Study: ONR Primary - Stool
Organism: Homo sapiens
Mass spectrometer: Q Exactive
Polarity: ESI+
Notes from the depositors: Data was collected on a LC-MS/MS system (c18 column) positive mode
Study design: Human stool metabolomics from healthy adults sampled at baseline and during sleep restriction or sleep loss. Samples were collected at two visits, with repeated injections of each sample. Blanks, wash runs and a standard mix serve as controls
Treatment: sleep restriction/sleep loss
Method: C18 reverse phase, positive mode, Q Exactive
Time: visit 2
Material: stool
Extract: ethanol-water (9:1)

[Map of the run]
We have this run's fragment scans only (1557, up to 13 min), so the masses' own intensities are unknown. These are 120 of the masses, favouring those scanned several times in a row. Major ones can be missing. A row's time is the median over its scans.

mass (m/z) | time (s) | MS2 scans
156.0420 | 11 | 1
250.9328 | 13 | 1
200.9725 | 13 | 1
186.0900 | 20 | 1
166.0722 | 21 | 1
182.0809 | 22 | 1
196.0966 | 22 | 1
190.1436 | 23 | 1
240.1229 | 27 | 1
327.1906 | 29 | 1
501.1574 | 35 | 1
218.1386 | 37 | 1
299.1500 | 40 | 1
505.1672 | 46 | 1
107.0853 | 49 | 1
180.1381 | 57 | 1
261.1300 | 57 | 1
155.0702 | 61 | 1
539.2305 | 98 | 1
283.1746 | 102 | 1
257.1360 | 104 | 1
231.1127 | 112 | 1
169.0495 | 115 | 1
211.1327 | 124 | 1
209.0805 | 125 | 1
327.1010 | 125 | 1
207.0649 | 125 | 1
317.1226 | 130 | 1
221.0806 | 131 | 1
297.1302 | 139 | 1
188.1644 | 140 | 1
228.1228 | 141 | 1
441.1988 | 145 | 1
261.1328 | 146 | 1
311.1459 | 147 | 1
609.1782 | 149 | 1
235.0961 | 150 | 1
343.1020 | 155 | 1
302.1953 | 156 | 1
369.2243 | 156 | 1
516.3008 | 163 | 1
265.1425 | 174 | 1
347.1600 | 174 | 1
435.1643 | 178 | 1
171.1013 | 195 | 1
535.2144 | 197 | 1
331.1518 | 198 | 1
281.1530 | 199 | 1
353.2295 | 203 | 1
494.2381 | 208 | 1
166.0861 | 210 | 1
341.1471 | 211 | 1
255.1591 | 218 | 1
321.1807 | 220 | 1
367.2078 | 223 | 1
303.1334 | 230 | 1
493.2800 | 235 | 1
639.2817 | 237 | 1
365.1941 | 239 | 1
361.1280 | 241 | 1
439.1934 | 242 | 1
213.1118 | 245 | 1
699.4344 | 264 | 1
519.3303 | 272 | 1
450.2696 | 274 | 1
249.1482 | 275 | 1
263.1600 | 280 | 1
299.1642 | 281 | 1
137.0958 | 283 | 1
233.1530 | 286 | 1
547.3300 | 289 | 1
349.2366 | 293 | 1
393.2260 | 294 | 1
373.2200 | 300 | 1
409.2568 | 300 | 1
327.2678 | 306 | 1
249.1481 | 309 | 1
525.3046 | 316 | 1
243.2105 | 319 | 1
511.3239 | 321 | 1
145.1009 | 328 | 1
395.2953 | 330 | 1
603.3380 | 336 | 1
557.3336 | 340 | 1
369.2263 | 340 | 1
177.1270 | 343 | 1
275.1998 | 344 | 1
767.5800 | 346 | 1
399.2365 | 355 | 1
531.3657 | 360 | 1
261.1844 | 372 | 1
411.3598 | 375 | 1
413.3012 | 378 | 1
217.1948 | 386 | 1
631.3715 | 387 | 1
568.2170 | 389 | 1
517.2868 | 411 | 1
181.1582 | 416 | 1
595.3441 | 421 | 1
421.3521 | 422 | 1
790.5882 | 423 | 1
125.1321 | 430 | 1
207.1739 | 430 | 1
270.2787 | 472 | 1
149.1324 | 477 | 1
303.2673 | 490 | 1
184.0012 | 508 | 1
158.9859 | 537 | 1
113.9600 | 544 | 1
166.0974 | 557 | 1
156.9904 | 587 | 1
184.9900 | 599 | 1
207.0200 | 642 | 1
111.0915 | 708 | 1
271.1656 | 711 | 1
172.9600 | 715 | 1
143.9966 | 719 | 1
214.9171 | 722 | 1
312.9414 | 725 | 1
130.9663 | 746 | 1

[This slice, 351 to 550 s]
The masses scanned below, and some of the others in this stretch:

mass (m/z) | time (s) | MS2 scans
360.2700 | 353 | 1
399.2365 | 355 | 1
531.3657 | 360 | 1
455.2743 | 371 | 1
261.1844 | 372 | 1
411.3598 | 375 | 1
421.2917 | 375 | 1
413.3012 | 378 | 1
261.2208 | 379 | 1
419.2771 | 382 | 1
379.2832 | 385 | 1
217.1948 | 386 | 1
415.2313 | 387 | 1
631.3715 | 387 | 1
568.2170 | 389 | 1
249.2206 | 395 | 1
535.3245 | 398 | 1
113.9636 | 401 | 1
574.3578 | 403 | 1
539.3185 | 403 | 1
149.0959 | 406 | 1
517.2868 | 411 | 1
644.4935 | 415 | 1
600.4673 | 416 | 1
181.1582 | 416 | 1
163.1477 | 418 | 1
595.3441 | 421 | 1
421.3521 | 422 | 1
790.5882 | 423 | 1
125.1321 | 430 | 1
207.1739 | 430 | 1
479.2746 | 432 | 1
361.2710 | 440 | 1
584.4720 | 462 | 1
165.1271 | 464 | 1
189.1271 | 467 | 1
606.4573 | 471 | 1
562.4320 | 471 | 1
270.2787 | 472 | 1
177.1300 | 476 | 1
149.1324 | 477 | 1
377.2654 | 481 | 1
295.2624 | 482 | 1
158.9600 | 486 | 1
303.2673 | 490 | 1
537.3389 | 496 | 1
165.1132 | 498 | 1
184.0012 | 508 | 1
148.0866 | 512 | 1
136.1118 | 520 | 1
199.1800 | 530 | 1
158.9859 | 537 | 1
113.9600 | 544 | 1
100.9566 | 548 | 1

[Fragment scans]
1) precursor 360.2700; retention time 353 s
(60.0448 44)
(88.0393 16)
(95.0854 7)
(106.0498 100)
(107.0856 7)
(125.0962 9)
Low-mass fragments fit 125.0962 C8H13O+, 107.0856 C8H11+, 106.0498 C3H8NO3+, 95.0854 C7H11+, 88.0393 C3H6NO2+, 60.0448 C2H6NO+.

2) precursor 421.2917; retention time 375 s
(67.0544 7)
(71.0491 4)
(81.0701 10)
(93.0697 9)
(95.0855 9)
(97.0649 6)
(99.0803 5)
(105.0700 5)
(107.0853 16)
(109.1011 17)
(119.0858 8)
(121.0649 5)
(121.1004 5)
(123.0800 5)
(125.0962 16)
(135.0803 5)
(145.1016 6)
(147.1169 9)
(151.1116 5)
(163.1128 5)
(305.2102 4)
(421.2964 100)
Low-mass fragments fit 151.1116 C10H15O+, 147.1169 C11H15+, 145.1016 C11H13+, 135.0803 C9H11O+, 125.0962 C8H13O+, 121.0649 C8H9O+, 119.0858 C9H11+, 109.1011 C8H13+, 107.0853 C8H11+, 105.0700 C8H9+, 99.0803 C6H11O+, 97.0649 C6H9O+, 95.0855 C7H11+, 93.0697 C7H9+, 81.0701 C6H9+, 71.0491 C4H7O+, 67.0544 C5H7+.

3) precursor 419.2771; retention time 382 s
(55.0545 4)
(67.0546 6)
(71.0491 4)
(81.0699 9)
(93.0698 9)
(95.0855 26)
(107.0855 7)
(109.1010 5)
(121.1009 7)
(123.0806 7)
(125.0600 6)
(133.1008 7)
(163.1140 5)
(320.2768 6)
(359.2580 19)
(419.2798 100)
Candidate ion formulas, none certain: C25H39O5+ 0.45. Low-mass fragments fit 133.1008 C10H13+, 125.0600 C7H9O2+, 123.0806 C8H11O+, 121.1009 C9H13+, 109.1010 C8H13+, 107.0855 C8H11+, 95.0855 C7H11+, 93.0698 C7H9+, 81.0699 C6H9+, 71.0491 C4H7O+, 67.0546 C5H7+, 55.0545 C4H7+.

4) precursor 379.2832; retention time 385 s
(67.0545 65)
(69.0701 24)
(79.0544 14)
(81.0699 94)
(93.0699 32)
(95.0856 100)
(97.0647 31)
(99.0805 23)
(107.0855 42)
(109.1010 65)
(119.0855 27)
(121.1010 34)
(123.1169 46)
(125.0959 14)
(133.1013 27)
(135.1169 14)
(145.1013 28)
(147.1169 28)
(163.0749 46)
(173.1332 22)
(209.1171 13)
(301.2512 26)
Ion formula probably C23H39O4+.
Peak assignments:
  209.1171 C12H17O3+
  173.1332 C13H17+
  163.0749 C10H11O2+
  147.1169 C11H15+
  145.1013 C11H13+
  135.1169 C10H15+
  133.1013 C10H13+
  125.0959 C8H13O+
  123.1169 C9H15+
  121.1010 C9H13+
  119.0855 C9H11+
  109.1010 C8H13+
  107.0855 C8H11+
  99.0805 C6H11O+
  97.0647 C6H9O+
  95.0856 C7H11+
  93.0699 C7H9+
  81.0699 C6H9+
  79.0544 C6H7+
  69.0701 C5H9+
  67.0545 C5H7+

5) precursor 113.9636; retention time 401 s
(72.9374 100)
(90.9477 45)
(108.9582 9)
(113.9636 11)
Probably not a sample metabolite as such: iron adduct ion, FeC2H4NO+.

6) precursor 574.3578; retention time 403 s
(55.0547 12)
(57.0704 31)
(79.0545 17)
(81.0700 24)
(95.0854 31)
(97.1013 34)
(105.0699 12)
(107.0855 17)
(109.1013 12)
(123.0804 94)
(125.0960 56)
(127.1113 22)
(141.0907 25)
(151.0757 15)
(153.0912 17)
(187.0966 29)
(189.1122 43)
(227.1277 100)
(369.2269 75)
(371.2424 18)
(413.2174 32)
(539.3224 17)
Ion formula probably C29H52NO10+.
Peak assignments:
  539.3224 C29H47O9+
  413.2174 C21H33O8+
  371.2424 C20H35O6+
  369.2269 C20H33O6+
  227.1277 C12H19O4+
  189.1122 C9H17O4+
  187.0966 C9H15O4+
  153.0912 C9H13O2+
  151.0757 C9H11O2+
  141.0907 C8H13O2+
  127.1113 C8H15O+
  125.0960 C8H13O+
  123.0804 C8H11O+
  109.1013 C8H13+
  107.0855 C8H11+
  105.0699 C8H9+
  97.1013 C7H13+
  95.0854 C7H11+
  81.0700 C6H9+
  79.0545 C6H7+
  57.0704 C4H9+
  55.0547 C4H7+

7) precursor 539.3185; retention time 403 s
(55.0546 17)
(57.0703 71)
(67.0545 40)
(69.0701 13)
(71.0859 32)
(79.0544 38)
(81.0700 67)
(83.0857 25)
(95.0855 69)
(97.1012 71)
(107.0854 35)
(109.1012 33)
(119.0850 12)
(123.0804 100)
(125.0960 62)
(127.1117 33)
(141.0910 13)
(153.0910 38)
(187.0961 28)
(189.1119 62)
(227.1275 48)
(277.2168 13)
Ion formula probably C29H47O9+. This ion alone may not settle the call.
Peak assignments:
  277.2168 C18H29O2+
  227.1275 C12H19O4+
  189.1119 C9H17O4+
  187.0961 C9H15O4+
  153.0910 C9H13O2+
  141.0910 C8H13O2+
  127.1117 C8H15O+
  125.0960 C8H13O+
  123.0804 C8H11O+
  119.0850 C9H11+
  109.1012 C8H13+
  107.0854 C8H11+
  97.1012 C7H13+
  95.0855 C7H11+
  83.0857 C6H11+
  81.0700 C6H9+
  79.0544 C6H7+
  71.0859 C5H11+
  69.0701 C5H9+
  67.0545 C5H7+
  57.0703 C4H9+
  55.0546 C4H7+

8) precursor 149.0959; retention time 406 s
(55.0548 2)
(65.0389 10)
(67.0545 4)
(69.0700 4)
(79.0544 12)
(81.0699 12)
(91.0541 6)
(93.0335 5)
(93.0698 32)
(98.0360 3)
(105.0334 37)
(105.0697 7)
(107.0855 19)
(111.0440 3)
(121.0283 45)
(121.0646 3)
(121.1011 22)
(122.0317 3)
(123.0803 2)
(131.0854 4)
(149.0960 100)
Composition C10H13O+; not identified further.
Peak assignments:
  149.0960 precursor
  131.0854 C10H11+
  123.0803 C8H11O+
  121.1011 C9H13+
  121.0646 C8H9O+
  107.0855 C8H11+
  105.0697 C8H9+
  105.0334 C7H5O+
  93.0698 C7H9+
  93.0335 C6H5O+
  91.0541 C7H7+
  81.0699 C6H9+
  79.0544 C6H7+
  69.0700 C5H9+
  67.0545 C5H7+
  65.0389 C5H5+
  55.0548 C4H7+

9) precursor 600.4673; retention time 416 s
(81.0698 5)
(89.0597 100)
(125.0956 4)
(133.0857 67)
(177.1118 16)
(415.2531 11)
[M+NH4]+ of C30H62O10; probably Polidocanol, CCCCCCCCCCCCOCCOCCOCCOCCOCCOCCOCCOCCOCCO or a near isomer. Class: Organooxygen compounds.
Peak assignments:
  415.2531 C18H39O10+
  177.1118 C8H17O4+
  133.0857 C6H13O3+
  125.0956 C8H13O+
  89.0597 C4H9O2+
  81.0698 C6H9+

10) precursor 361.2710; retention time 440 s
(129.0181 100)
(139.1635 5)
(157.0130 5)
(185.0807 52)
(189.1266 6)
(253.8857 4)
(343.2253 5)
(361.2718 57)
Composition C21H38NaO3+; not identified further. This ion alone may not settle the call. Some main peaks are unassigned, so the spectrum may be mixed.

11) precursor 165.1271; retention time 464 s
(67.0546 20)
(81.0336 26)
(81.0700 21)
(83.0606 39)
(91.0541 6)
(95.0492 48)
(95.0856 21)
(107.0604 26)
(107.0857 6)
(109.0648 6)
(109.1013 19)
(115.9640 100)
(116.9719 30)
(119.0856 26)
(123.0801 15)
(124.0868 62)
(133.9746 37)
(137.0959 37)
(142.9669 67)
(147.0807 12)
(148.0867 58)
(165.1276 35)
Ion formula probably C11H17O+.

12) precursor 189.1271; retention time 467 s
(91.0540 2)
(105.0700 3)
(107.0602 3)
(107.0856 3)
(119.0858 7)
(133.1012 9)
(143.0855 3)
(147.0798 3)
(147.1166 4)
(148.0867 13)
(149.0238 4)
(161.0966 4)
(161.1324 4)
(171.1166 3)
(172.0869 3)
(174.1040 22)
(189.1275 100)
Ion formula probably C13H17O+.
Peak assignments:
  189.1275 precursor
  174.1040 C12H14O+•
  171.1166 C13H15+
  161.1324 C12H17+
  161.0966 C11H13O+
  147.1166 C11H15+
  147.0798 C10H11O+
  143.0855 C11H11+
  133.1012 C10H13+
  119.0858 C9H11+
  107.0856 C8H11+
  105.0700 C8H9+
  91.0540 C7H7+

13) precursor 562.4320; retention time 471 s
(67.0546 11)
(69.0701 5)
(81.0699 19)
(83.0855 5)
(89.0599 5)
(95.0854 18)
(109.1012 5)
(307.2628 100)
[M+NH4]+ of C30H56O8; a weak lead is CCCCCC=CCC=CCCCCCCCC(=O)OCCOCCOCCOCCOCCOCCO or something close to it. Class: Fatty Acyls.
Peak assignments:
  307.2628 C20H35O2+
  109.1012 C8H13+
  95.0854 C7H11+
  83.0855 C6H11+
  81.0699 C6H9+
  69.0701 C5H9+
  67.0546 C5H7+

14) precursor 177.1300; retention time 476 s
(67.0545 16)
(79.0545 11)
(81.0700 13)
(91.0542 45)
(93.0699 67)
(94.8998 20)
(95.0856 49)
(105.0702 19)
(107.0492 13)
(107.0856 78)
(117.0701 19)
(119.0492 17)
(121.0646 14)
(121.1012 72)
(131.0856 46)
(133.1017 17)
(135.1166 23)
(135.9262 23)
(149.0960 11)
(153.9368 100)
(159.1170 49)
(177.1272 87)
Unknown.

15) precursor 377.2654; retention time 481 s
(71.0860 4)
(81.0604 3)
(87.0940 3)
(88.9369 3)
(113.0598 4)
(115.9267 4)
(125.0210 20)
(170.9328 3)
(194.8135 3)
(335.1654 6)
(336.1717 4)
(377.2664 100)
C21H38NaO4+; most likely C21H38O4 as [M+Na]+. No structure assigned.

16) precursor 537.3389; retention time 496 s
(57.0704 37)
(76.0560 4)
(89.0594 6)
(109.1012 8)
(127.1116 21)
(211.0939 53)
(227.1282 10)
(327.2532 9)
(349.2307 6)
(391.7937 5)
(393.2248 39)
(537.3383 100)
Ion formula probably C28H50NaO8+.
Peak assignments:
  537.3383 precursor
  393.2248 C20H34NaO6+
  327.2532 C19H35O4+
  227.1282 C12H19O4+
  211.0939 C9H16NaO4+
  127.1116 C8H15O+
  109.1012 C8H13+
  57.0704 C4H9+

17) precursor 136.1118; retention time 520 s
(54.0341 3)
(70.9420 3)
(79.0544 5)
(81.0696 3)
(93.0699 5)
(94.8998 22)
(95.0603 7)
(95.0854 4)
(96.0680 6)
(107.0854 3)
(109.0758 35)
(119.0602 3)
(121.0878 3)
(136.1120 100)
Composition C9H14N+; not identified further.

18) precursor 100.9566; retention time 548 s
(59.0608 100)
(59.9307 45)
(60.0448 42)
No confident match or formula.

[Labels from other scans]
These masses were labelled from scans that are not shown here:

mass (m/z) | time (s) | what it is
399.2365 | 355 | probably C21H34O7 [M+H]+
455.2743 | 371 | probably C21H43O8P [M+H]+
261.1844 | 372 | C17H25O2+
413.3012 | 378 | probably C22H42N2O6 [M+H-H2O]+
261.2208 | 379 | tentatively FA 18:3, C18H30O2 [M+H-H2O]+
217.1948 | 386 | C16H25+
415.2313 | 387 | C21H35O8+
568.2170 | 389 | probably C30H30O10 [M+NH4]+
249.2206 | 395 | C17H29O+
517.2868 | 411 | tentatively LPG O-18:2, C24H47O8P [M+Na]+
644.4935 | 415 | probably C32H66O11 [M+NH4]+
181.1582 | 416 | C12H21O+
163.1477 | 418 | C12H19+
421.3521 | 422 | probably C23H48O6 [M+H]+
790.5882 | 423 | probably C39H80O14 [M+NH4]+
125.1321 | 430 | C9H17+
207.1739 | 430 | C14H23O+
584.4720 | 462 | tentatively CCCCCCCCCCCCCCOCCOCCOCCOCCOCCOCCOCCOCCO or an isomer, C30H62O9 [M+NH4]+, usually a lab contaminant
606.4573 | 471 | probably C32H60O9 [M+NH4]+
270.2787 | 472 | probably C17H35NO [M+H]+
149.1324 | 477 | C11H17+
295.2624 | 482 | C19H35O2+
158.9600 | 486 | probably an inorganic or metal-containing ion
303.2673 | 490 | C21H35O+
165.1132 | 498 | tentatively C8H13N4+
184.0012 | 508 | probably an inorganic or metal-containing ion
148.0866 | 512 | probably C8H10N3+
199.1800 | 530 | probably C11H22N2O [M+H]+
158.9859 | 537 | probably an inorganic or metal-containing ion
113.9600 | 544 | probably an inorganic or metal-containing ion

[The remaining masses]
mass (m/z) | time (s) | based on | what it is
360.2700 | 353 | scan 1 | unknown
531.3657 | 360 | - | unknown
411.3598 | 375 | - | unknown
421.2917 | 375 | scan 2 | unknown
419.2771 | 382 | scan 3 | unknown
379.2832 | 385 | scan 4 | tentatively C23H39O4+
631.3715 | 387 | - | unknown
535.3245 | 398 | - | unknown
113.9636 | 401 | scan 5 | probably an iron adduct ion
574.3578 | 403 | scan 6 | tentatively C29H52NO10+
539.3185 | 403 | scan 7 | tentatively C29H47O9+
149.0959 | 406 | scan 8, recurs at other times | C10H13O+ (perhaps background, or a peak's tail)
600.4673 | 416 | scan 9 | likely Polidocanol or an isomer, C30H62O10 [M+NH4]+, usually a lab contaminant
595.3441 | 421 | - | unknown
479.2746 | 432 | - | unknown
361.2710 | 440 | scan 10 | probably C21H38NaO3+ (the spectrum may be mixed)
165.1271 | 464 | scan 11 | tentatively C11H17O+
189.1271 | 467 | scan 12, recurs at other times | tentatively C13H17O+ (perhaps background, or a peak's tail)
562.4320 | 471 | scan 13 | tentatively CCCCCC=CCC=CCCCCCCCC(=O)OCCOCCOCCOCCOCCOCCO or an isomer, C30H56O8 [M+NH4]+, usually a lab contaminant
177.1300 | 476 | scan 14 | unknown
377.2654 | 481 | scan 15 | probably C21H38O4 [M+Na]+
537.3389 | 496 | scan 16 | tentatively C28H50NaO8+
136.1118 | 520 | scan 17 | probably C9H14N+
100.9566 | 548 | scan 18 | unknown